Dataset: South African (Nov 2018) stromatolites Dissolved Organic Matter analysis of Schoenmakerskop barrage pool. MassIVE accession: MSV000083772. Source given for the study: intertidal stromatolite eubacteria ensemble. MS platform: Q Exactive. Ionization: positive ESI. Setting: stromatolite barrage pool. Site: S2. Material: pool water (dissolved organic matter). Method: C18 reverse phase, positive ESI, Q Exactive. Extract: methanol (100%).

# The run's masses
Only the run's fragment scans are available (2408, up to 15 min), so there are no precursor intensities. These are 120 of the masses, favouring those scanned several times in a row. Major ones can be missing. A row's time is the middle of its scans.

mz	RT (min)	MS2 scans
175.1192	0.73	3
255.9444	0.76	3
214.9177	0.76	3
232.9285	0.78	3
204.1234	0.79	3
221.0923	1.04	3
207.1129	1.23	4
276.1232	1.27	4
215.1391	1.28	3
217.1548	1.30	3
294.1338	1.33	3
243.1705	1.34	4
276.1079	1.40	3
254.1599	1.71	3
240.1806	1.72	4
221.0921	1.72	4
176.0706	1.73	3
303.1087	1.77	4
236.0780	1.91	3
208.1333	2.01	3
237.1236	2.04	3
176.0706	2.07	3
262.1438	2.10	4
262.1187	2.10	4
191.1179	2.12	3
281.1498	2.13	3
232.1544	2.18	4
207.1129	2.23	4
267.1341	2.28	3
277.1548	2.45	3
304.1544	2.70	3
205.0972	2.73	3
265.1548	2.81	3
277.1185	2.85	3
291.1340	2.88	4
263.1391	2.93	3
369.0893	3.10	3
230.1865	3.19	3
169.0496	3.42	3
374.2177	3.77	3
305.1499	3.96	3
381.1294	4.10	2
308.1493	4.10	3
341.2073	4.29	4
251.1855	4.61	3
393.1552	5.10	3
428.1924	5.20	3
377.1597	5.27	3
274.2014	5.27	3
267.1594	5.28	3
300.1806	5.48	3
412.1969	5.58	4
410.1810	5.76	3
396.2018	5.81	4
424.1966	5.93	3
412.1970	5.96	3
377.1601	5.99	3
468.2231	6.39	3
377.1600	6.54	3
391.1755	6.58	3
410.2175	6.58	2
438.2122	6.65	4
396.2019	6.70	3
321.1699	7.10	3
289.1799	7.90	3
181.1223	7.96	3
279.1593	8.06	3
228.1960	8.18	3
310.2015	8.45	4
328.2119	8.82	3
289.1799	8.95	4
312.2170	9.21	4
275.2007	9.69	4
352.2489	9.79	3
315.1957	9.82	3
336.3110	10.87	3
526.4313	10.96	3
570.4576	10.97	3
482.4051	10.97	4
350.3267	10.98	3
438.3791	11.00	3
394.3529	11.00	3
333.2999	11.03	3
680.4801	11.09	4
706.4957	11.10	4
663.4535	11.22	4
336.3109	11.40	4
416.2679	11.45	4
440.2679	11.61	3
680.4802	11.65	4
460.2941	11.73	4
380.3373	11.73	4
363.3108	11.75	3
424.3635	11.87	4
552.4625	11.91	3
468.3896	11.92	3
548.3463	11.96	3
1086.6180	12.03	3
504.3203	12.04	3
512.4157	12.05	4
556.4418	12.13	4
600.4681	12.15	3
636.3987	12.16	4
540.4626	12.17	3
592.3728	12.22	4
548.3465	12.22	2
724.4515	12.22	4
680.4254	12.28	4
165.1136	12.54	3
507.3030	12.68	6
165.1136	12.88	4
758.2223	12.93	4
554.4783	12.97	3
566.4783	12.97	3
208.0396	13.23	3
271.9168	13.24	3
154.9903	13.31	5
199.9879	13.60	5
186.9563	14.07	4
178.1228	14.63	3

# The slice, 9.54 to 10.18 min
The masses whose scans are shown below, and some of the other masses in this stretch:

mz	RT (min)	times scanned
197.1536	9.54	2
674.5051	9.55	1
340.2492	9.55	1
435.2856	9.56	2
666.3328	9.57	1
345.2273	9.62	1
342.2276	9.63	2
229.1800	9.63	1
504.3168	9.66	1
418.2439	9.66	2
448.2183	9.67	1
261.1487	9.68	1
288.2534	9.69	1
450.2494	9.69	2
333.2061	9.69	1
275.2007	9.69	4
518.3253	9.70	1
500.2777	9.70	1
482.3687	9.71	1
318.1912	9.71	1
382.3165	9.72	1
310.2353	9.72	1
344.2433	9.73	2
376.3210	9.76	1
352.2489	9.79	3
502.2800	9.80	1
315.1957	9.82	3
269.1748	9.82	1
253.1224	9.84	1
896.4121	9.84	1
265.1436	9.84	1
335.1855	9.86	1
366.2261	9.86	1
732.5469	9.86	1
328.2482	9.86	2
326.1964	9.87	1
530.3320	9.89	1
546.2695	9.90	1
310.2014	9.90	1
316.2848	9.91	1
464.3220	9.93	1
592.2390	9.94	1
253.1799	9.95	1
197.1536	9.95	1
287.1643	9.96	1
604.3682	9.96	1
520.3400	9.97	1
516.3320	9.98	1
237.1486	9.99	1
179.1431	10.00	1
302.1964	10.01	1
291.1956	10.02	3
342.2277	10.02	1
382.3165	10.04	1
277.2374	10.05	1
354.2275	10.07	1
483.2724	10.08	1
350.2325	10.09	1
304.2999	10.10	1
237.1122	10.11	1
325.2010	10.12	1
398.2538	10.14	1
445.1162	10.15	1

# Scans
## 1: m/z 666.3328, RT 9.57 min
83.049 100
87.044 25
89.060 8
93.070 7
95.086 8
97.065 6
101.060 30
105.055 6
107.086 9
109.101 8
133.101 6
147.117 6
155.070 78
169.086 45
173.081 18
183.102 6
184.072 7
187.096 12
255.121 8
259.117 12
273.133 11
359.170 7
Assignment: Likely formula C30H48O15 ([M+NH4]+, ion C30H52NO15+). A better scan would help confirm this.
Peaks:
  83.049: C5H7O+
  87.044: C4H7O2+
  89.060: C4H9O2+
  93.070: C7H9+
  95.086: C7H11+
  97.065: C6H9O+
  101.060: C5H9O2+
  105.055: C4H9O3+
  107.086: C8H11+
  109.101: C8H13+
  133.101: C10H13+
  147.117: C11H15+
  155.070: C8H11O3+
  169.086: C9H13O3+
  173.081: C8H13O4+
  183.102: C10H15O3+
  187.096: C9H15O4+
  259.117: C12H19O6+
  273.133: C13H21O6+
  359.170: C17H27O8+

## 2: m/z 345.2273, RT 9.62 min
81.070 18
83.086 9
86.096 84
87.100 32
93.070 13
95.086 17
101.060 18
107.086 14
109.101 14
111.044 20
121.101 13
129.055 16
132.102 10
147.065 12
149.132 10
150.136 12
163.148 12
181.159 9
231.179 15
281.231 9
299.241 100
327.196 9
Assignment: Fragments with one fitting formula: 163.148 C12H19+, 149.132 C11H17+, 147.065 C6H11O4+, 132.102 C6H14NO2+, 129.055 C6H9O3+, 121.101 C9H13+, 111.044 C6H7O2+, 109.101 C8H13+, 107.086 C8H11+, 101.060 C5H9O2+, 95.086 C7H11+, 93.070 C7H9+, 86.096 C5H12N+, 83.086 C6H11+, 81.070 C6H9+. Often a marker: 86.096 (leucine or isoleucine immonium); isomers are possible.

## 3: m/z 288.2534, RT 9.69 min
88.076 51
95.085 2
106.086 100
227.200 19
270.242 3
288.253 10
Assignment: [M+H]+ of C16H33NO3: Lauryl diethanolamide, CCCCCCCCCCCC(=O)N(CCO)CCO, or an isomer much like it. Likely class: Fatty Acyls.
Chance of each structure for C16H33NO3 [M+H]+:
  0.10 Lauryl diethanolamide, CCCCCCCCCCCC(=O)N(CCO)CCO
  0.90 something else
Peaks:
  88.076: C4H10NO+
  106.086: C4H12NO2+
  227.200: C14H27O2+ (C2H7NO lost)
  288.253: C16H34NO3+ (precursor)

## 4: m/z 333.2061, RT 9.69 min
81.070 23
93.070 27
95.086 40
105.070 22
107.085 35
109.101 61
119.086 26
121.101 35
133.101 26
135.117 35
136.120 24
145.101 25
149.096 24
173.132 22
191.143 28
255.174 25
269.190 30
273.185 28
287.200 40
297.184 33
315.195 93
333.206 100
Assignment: Likely formula C20H28O4 ([M+H]+, ion C20H29O4+).
Peaks:
  81.070: C6H9+
  93.070: C7H9+
  95.086: C7H11+
  105.070: C8H9+
  107.085: C8H11+
  109.101: C8H13+
  119.086: C9H11+
  121.101: C9H13+
  133.101: C10H13+
  135.117: C10H15+
  145.101: C11H13+
  149.096: C10H13O+
  173.132: C13H17+
  191.143: C13H19O+
  255.174: C18H23O+ (C2H6O3 lost)
  269.190: C19H25O+ (CH2O2 + H2O lost)
  273.185: C18H25O2+ (C2H4O2 lost)
  287.200: C19H27O2+ (CH2O2 lost)
  297.184: C20H25O2+ (2 H2O lost)
  315.195: C20H27O3+ (H2O lost)
  333.206: C20H29O4+ (precursor)

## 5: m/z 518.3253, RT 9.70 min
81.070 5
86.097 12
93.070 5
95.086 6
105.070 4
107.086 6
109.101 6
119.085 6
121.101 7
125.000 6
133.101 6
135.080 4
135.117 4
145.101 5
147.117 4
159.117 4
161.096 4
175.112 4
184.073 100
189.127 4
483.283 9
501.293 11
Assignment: Likely formula C26H48NO7P ([M+H]+, ion C26H49NO7P+). Likely class: Glycerophospholipids. A better scan would help confirm this.
Peaks:
  81.070: C6H9+
  86.097: C5H12N+
  93.070: C7H9+
  95.086: C7H11+
  105.070: C8H9+
  107.086: C8H11+
  109.101: C8H13+
  119.085: C9H11+
  121.101: C9H13+
  125.000: C2H6O4P+
  133.101: C10H13+
  135.080: C9H11O+
  135.117: C10H15+
  145.101: C11H13+
  147.117: C11H15+
  159.117: C12H15+
  184.073: C5H15NO4P+
  189.127: C13H17O+

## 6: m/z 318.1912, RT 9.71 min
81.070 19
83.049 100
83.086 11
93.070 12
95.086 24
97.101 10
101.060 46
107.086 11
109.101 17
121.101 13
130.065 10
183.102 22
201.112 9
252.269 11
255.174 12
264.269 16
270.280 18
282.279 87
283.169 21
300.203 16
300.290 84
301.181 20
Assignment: Likely formula C15H24O6 ([M+NH4]+, ion C15H28NO6+).
Peaks:
  81.070: C6H9+
  83.049: C5H7O+
  83.086: C6H11+
  93.070: C7H9+
  95.086: C7H11+
  97.101: C7H13+
  101.060: C5H9O2+
  107.086: C8H11+
  109.101: C8H13+
  121.101: C9H13+
  183.102: C10H15O3+
  201.112: C10H17O4+

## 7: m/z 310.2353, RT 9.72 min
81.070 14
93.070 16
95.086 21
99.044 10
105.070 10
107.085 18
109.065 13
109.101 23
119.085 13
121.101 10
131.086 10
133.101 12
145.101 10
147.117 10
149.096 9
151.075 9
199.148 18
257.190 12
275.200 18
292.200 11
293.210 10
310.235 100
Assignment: Elutes with scan 3, and together they fit one molecule, C16H33NO3, as [M+H]+ there and [M+Na]+ here. [M+Na]+ of C16H33NO3; a weak lead is Lauryl diethanolamide, CCCCCCCCCCCC(=O)N(CCO)CCO or something close to it. Another ion of the same compound would help confirm this.
Peaks:
  81.070: C6H9+
  93.070: C7H9+
  95.086: C7H11+
  99.044: C5H7O2+
  105.070: C8H9+
  107.085: C8H11+
  109.065: C7H9O+
  109.101: C8H13+
  119.085: C9H11+
  121.101: C9H13+
  131.086: C10H11+
  133.101: C10H13+
  145.101: C11H13+
  147.117: C11H15+
  149.096: C10H13O+
  310.235: C16H33NNaO3+ (precursor)

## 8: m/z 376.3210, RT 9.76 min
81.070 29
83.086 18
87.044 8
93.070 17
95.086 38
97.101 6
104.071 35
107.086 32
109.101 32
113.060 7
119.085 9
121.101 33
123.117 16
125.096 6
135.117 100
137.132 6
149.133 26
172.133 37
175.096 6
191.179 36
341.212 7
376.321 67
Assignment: Likely formula C24H41NO2 ([M+H]+, ion C24H42NO2+). A better scan would help confirm this.
Peaks:
  81.070: C6H9+
  83.086: C6H11+
  87.044: C4H7O2+
  93.070: C7H9+
  95.086: C7H11+
  97.101: C7H13+
  104.071: C4H10NO2+
  107.086: C8H11+
  109.101: C8H13+
  113.060: C6H9O2+
  119.085: C9H11+
  121.101: C9H13+
  123.117: C9H15+
  125.096: C8H13O+
  135.117: C10H15+
  137.132: C10H17+
  149.133: C11H17+
  172.133: C9H18NO2+
  191.179: C14H23+
  376.321: C24H42NO2+ (precursor)

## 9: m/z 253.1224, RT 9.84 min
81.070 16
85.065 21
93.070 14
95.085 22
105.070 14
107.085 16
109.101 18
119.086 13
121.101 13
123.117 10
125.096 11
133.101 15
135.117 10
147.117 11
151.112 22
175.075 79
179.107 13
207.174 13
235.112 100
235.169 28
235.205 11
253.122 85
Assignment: Ion formula C17H17O2+; adduct and structure open. A better scan would help confirm this.
Peaks:
  81.070: C6H9+
  85.065: C5H9O+
  93.070: C7H9+
  95.085: C7H11+
  105.070: C8H9+
  107.085: C8H11+
  119.086: C9H11+
  121.101: C9H13+
  133.101: C10H13+
  175.075: C11H11O2+ (C6H6 lost)
  235.112: C17H15O+ (H2O lost)
  253.122: C17H17O2+ (precursor)

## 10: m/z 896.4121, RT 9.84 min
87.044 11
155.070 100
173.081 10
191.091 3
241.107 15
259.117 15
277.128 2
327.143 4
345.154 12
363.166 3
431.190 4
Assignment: [M+NH4]+ of C40H62O21, probably CC(O)CC(=O)OC(C)CC(=O)OC(C)CC(=O)OC(C)CC(=O)OC(C)CC(=O)OC(C)CC(=O)OC(C)CC(=O)OC(C)CC(=O)OC(C)CC(=O)OC(C)CC(=O)O. Likely class: Carboxylic acids and derivatives.
Chance of each structure for C40H62O21 [M+NH4]+:
  0.71 CC(O)CC(=O)OC(C)CC(=O)OC(C)CC(=O)OC(C)CC(=O)OC(C)CC(=O)OC(C)CC(=O)OC(C)CC(=O)OC(C)CC(=O)OC(C)CC(=O)OC(C)CC(=O)O
  0.29 something else
Peaks:
  87.044: C4H7O2+
  155.070: C8H11O3+
  173.081: C8H13O4+
  241.107: C12H17O5+
  259.117: C12H19O6+
  345.154: C16H25O8+
  431.190: C20H31O10+

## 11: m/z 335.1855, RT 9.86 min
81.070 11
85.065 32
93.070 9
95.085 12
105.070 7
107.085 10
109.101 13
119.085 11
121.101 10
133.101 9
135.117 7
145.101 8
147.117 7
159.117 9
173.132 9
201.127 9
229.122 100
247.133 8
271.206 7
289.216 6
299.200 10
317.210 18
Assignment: Likely formula C19H26O5 ([M+H]+, ion C19H27O5+). Likely class: Prenol lipids.
Peaks:
  81.070: C6H9+
  85.065: C5H9O+
  93.070: C7H9+
  95.085: C7H11+
  105.070: C8H9+
  107.085: C8H11+
  109.101: C8H13+
  119.085: C9H11+
  121.101: C9H13+
  133.101: C10H13+
  135.117: C10H15+
  145.101: C11H13+
  147.117: C11H15+
  159.117: C12H15+
  173.132: C13H17+
  201.127: C14H17O+
  229.122: C15H17O2+
  247.133: C15H19O3+ (C4H8O2 lost)

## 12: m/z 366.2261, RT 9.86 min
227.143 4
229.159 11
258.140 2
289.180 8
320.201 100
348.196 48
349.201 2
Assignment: Ion formula C18H33NNaO5+; adduct and structure open. Another ion of the same compound would help confirm this. Some main peaks are unassigned, so the spectrum may be mixed.

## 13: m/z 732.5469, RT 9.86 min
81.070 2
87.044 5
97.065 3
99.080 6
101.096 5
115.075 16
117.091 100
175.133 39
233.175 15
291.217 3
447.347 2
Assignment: [M+NH4]+ of C36H74O13, probably PPG (12), CC(O)COC(C)COC(C)COC(C)COC(C)COC(C)COC(C)COC(C)COC(C)COC(C)COC(C)COC(C)CO. Likely class: Organooxygen compounds.
Chance of each structure for C36H74O13 [M+NH4]+:
  0.89 PPG (12), CC(O)COC(C)COC(C)COC(C)COC(C)COC(C)COC(C)COC(C)COC(C)COC(C)COC(C)COC(C)CO
  0.11 something else
Peaks:
  87.044: C4H7O2+
  99.080: C6H11O+
  101.096: C6H13O+
  115.075: C6H11O2+
  117.091: C6H13O2+
  175.133: C9H19O3+
  233.175: C12H25O4+

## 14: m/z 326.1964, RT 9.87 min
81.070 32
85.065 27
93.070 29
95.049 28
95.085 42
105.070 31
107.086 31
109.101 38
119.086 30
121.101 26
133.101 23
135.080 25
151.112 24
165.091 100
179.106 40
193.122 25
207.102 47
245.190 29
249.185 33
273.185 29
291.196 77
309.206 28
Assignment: Best ion formula, uncertain: C17H28NO5+.
Peaks:
  81.070: C6H9+
  85.065: C5H9O+
  93.070: C7H9+
  95.049: C6H7O+
  95.085: C7H11+
  105.070: C8H9+
  107.086: C8H11+
  109.101: C8H13+
  119.086: C9H11+
  121.101: C9H13+
  133.101: C10H13+
  135.080: C9H11O+
  151.112: C10H15O+
  165.091: C10H13O2+
  179.106: C11H15O2+
  193.122: C12H17O2+
  207.102: C12H15O3+
  249.185: C16H25O2+ (CH3NO3 lost)

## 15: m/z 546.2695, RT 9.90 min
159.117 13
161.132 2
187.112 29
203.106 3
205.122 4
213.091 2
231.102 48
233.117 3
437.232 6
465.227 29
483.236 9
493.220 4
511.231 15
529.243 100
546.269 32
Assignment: Likely formula C29H36O9 ([M+NH4]+, ion C29H40NO9+).
Peaks:
  159.117: C12H15+
  187.112: C13H15O+
  231.102: C14H15O3+
  437.232: C27H33O5+
  465.227: C28H33O6+
  483.236: C28H35O7+ (CH5NO2 lost)
  529.243: C29H37O9+ (NH3 lost)
  546.269: C29H40NO9+ (precursor)

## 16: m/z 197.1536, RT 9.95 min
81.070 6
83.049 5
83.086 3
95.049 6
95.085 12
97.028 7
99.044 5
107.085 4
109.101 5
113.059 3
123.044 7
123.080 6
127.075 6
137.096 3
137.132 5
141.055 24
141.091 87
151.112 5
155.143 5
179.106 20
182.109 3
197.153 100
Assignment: Likely formula C12H20O2 ([M+H]+, ion C12H21O2+).
Peaks:
  81.070: C6H9+
  83.049: C5H7O+
  95.049: C6H7O+
  95.085: C7H11+
  97.028: C5H5O2+
  99.044: C5H7O2+ (C7H14 lost)
  107.085: C8H11+ (C4H10O2 lost)
  109.101: C8H13+ (C4H8O2 lost)
  123.080: C8H11O+ (C4H10O lost)
  127.075: C7H11O2+ (C5H10 lost)
  137.132: C10H17+ (C2H4O2 lost)
  141.091: C8H13O2+ (C4H8 lost)
  151.112: C10H15O+ (C2H6O lost)
  155.143: C10H19O+ (C2H2O lost)
  197.153: C12H21O2+ (precursor)

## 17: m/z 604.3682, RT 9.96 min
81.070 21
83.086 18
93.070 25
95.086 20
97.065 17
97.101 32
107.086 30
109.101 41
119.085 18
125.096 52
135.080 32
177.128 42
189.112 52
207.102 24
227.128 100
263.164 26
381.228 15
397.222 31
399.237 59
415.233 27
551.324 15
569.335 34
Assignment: Fragments with one fitting formula: 135.080 C9H11O+, 125.096 C8H13O+, 119.085 C9H11+, 109.101 C8H13+, 107.086 C8H11+, 97.101 C7H13+, 97.065 C6H9O+, 95.086 C7H11+, 93.070 C7H9+, 83.086 C6H11+, 81.070 C6H9+. Tentative formulas, best first: C30H54NO11+ 0.19.

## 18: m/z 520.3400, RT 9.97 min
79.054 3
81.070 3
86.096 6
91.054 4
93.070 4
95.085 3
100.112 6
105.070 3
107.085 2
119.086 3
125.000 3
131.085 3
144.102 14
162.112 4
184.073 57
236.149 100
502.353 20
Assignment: Likely formula C26H50NO7P ([M+H]+, ion C26H51NO7P+).

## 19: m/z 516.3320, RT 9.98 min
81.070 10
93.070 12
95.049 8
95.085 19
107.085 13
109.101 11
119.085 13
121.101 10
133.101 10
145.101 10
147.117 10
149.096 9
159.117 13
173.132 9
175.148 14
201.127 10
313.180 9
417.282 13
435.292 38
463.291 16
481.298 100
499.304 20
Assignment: Likely formula C30H42O6 ([M+NH4]+, ion C30H46NO6+).

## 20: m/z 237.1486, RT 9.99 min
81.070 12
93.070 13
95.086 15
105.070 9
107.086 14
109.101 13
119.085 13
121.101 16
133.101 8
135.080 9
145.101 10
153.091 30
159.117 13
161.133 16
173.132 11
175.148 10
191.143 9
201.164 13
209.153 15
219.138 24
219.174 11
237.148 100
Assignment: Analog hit: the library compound | CC1=C(CCC(C)CC(=O)O)C2(C)CCCC(C)(C)C2C(=O)C1 | [M+H]+ | delta -84.0939 | -C6H12. Formula C14H20O3, [M+H]+. The formula is firmer than the structure.
Peaks:
  81.070: C6H9+
  93.070: C7H9+
  95.086: C7H11+
  105.070: C8H9+
  107.086: C8H11+
  109.101: C8H13+
  119.085: C9H11+
  121.101: C9H13+
  133.101: C10H13+
  135.080: C9H11O+
  145.101: C11H13+ (C3H8O3 lost)
  159.117: C12H15+ (C2H6O3 lost)
  161.133: C12H17+ (C2H4O3 lost)
  173.132: C13H17+ (CH2O2 + H2O lost)
  175.148: C13H19+ (CH2O3 lost)
  191.143: C13H19O+ (CH2O2 lost)
  219.138: C14H19O2+ (H2O lost)
  237.148: C14H21O3+ (precursor)

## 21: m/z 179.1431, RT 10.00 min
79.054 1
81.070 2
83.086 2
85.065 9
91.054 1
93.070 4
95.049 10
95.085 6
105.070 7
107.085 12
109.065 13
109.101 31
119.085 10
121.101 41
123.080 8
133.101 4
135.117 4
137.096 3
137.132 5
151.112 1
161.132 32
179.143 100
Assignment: Comes out with scan 16, and together they fit one molecule, C12H20O2, as [M+H]+ there and [M+H-H2O]+ here. So this ion is probably C12H19O+.
Peaks:
  81.070: C6H9+ (C6H10O lost)
  83.086: C6H11+ (C6H8O lost)
  85.065: C5H9O+ (C7H10 lost)
  93.070: C7H9+ (C5H10O lost)
  95.049: C6H7O+ (C6H12 lost)
  95.085: C7H11+ (C5H8O lost)
  105.070: C8H9+ (C4H10O lost)
  107.085: C8H11+ (C4H8O lost)
  109.065: C7H9O+ (C5H10 lost)
  109.101: C8H13+ (C4H6O lost)
  119.085: C9H11+ (C3H8O lost)
  121.101: C9H13+ (C3H6O lost)
  123.080: C8H11O+ (C4H8 lost)
  133.101: C10H13+ (C2H6O lost)
  135.117: C10H15+ (C2H4O lost)
  137.096: C9H13O+ (C3H6 lost)
  137.132: C10H17+ (C2H2O lost)
  161.132: C12H17+ (H2O lost)
  179.143: C12H19O+ (precursor)

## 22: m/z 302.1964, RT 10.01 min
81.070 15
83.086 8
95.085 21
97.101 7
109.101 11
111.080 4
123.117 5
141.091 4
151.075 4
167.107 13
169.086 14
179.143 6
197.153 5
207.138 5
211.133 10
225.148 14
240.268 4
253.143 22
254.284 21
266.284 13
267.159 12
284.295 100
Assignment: Likely formula C15H24O5 ([M+NH4]+, ion C15H28NO5+).

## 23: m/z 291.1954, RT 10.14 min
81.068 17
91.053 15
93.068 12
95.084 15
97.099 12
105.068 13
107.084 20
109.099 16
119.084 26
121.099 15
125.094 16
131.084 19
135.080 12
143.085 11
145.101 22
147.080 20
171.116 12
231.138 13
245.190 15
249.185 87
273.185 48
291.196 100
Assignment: Likely formula C18H26O3 ([M+H]+, ion C18H27O3+). A better scan would help confirm this.
Chance of each structure for C18H26O3 [M+H]+:
  0.18 15,16-bisnor-13-oxo-8(17),11Elabdadien-19-oic acid, C=C1CCC2C(C)(C(=O)O)CCCC2(C)C1C=CC(C)=O
  0.82 something else
Peaks:
  135.080: C9H11O+
  143.085: C11H11+
  145.101: C11H13+
  147.080: C10H11O+
  171.116: C13H15+
  231.138: C15H19O2+ (C3H8O lost)
  245.190: C17H25O+ (CH2O2 lost)
  249.185: C16H25O2+ (C2H2O lost)
  273.185: C18H25O2+ (H2O lost)
  291.196: C18H27O3+ (precursor)

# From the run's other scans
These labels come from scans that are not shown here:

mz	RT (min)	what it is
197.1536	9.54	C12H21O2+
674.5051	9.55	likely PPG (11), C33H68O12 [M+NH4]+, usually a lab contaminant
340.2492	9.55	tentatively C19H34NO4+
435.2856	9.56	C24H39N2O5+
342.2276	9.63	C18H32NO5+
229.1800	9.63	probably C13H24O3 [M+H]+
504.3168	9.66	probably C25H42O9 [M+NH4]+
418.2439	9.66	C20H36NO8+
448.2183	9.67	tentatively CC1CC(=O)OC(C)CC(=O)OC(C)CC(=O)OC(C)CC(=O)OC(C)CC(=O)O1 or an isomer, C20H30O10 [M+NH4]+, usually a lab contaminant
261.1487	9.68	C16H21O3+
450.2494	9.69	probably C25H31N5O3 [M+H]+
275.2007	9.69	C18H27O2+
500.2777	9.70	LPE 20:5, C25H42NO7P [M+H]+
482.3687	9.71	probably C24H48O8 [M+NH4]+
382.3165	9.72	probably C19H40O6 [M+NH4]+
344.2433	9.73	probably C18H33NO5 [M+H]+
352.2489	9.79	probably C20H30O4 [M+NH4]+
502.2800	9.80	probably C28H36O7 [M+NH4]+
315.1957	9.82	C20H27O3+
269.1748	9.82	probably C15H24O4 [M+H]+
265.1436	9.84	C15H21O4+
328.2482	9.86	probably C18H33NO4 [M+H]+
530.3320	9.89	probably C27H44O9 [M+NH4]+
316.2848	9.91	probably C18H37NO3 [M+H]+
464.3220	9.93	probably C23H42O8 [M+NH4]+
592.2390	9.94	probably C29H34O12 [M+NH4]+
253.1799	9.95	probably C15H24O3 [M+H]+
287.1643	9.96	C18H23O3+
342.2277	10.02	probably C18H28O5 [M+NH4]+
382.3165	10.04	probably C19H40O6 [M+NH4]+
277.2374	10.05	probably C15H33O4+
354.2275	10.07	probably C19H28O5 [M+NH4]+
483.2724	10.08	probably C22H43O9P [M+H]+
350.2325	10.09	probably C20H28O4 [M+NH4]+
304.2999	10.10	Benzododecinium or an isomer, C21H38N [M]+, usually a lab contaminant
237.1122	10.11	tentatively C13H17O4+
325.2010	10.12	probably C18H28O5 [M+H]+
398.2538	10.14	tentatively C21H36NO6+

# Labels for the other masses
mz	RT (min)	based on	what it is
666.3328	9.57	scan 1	probably C30H48O15 [M+NH4]+
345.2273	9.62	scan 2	no label
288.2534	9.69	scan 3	Lauryl diethanolamide or an isomer, C16H33NO3 [M+H]+, usually a lab contaminant
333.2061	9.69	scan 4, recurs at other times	probably C20H28O4 [M+H]+ (perhaps background, or a peak's tail)
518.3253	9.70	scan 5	probably C26H48NO7P [M+H]+
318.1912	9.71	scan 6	probably C15H24O6 [M+NH4]+
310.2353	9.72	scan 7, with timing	probably [M+Na]+ of the molecule that gives 288.2534 (Lauryl diethanolamide or an isomer), usually a lab contaminant
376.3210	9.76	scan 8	probably C24H41NO2 [M+H]+
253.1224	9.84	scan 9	probably C17H17O2+
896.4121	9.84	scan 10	likely CC(O)CC(=O)OC(C)CC(=O)OC(C)CC(=O)OC(C)CC(=O)OC(C)CC(=O)OC(C)CC(=O)OC(C)CC(=O)OC(C)CC(=O)OC(C)CC(=O)OC(C)CC(=O)O, C40H62O21 [M+NH4]+
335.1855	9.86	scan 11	probably C19H26O5 [M+H]+
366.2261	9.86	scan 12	probably C18H33NNaO5+ (the spectrum may be mixed)
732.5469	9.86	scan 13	likely PPG (12), C36H74O13 [M+NH4]+, usually a lab contaminant
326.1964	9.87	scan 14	tentatively C17H28NO5+
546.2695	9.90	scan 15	probably C29H36O9 [M+NH4]+
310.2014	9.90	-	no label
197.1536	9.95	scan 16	probably C12H20O2 [M+H]+
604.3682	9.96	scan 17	no label
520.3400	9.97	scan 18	probably C26H50NO7P [M+H]+
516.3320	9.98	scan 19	probably C30H42O6 [M+NH4]+
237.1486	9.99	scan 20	probably C14H20O3 [M+H]+
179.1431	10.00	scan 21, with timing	probably [M+H-H2O]+ of the molecule that gives 197.1536 (C12H20O2)
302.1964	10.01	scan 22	probably C15H24O5 [M+NH4]+
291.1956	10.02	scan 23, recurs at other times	probably C18H26O3 [M+H]+ (perhaps background, or a peak's tail)
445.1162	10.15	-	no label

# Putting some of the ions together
- At 9.69 min, 2 masses probably come from one molecule, Lauryl diethanolamide or an isomer (C16H33NO3), usually a lab contaminant: 288.2534 [M+H]+ and 310.2353 [M+Na]+.
- At 9.95 min, 2 masses probably come from one molecule, C12H20O2: 197.1536 [M+H]+ and 179.1431 [M+H-H2O]+.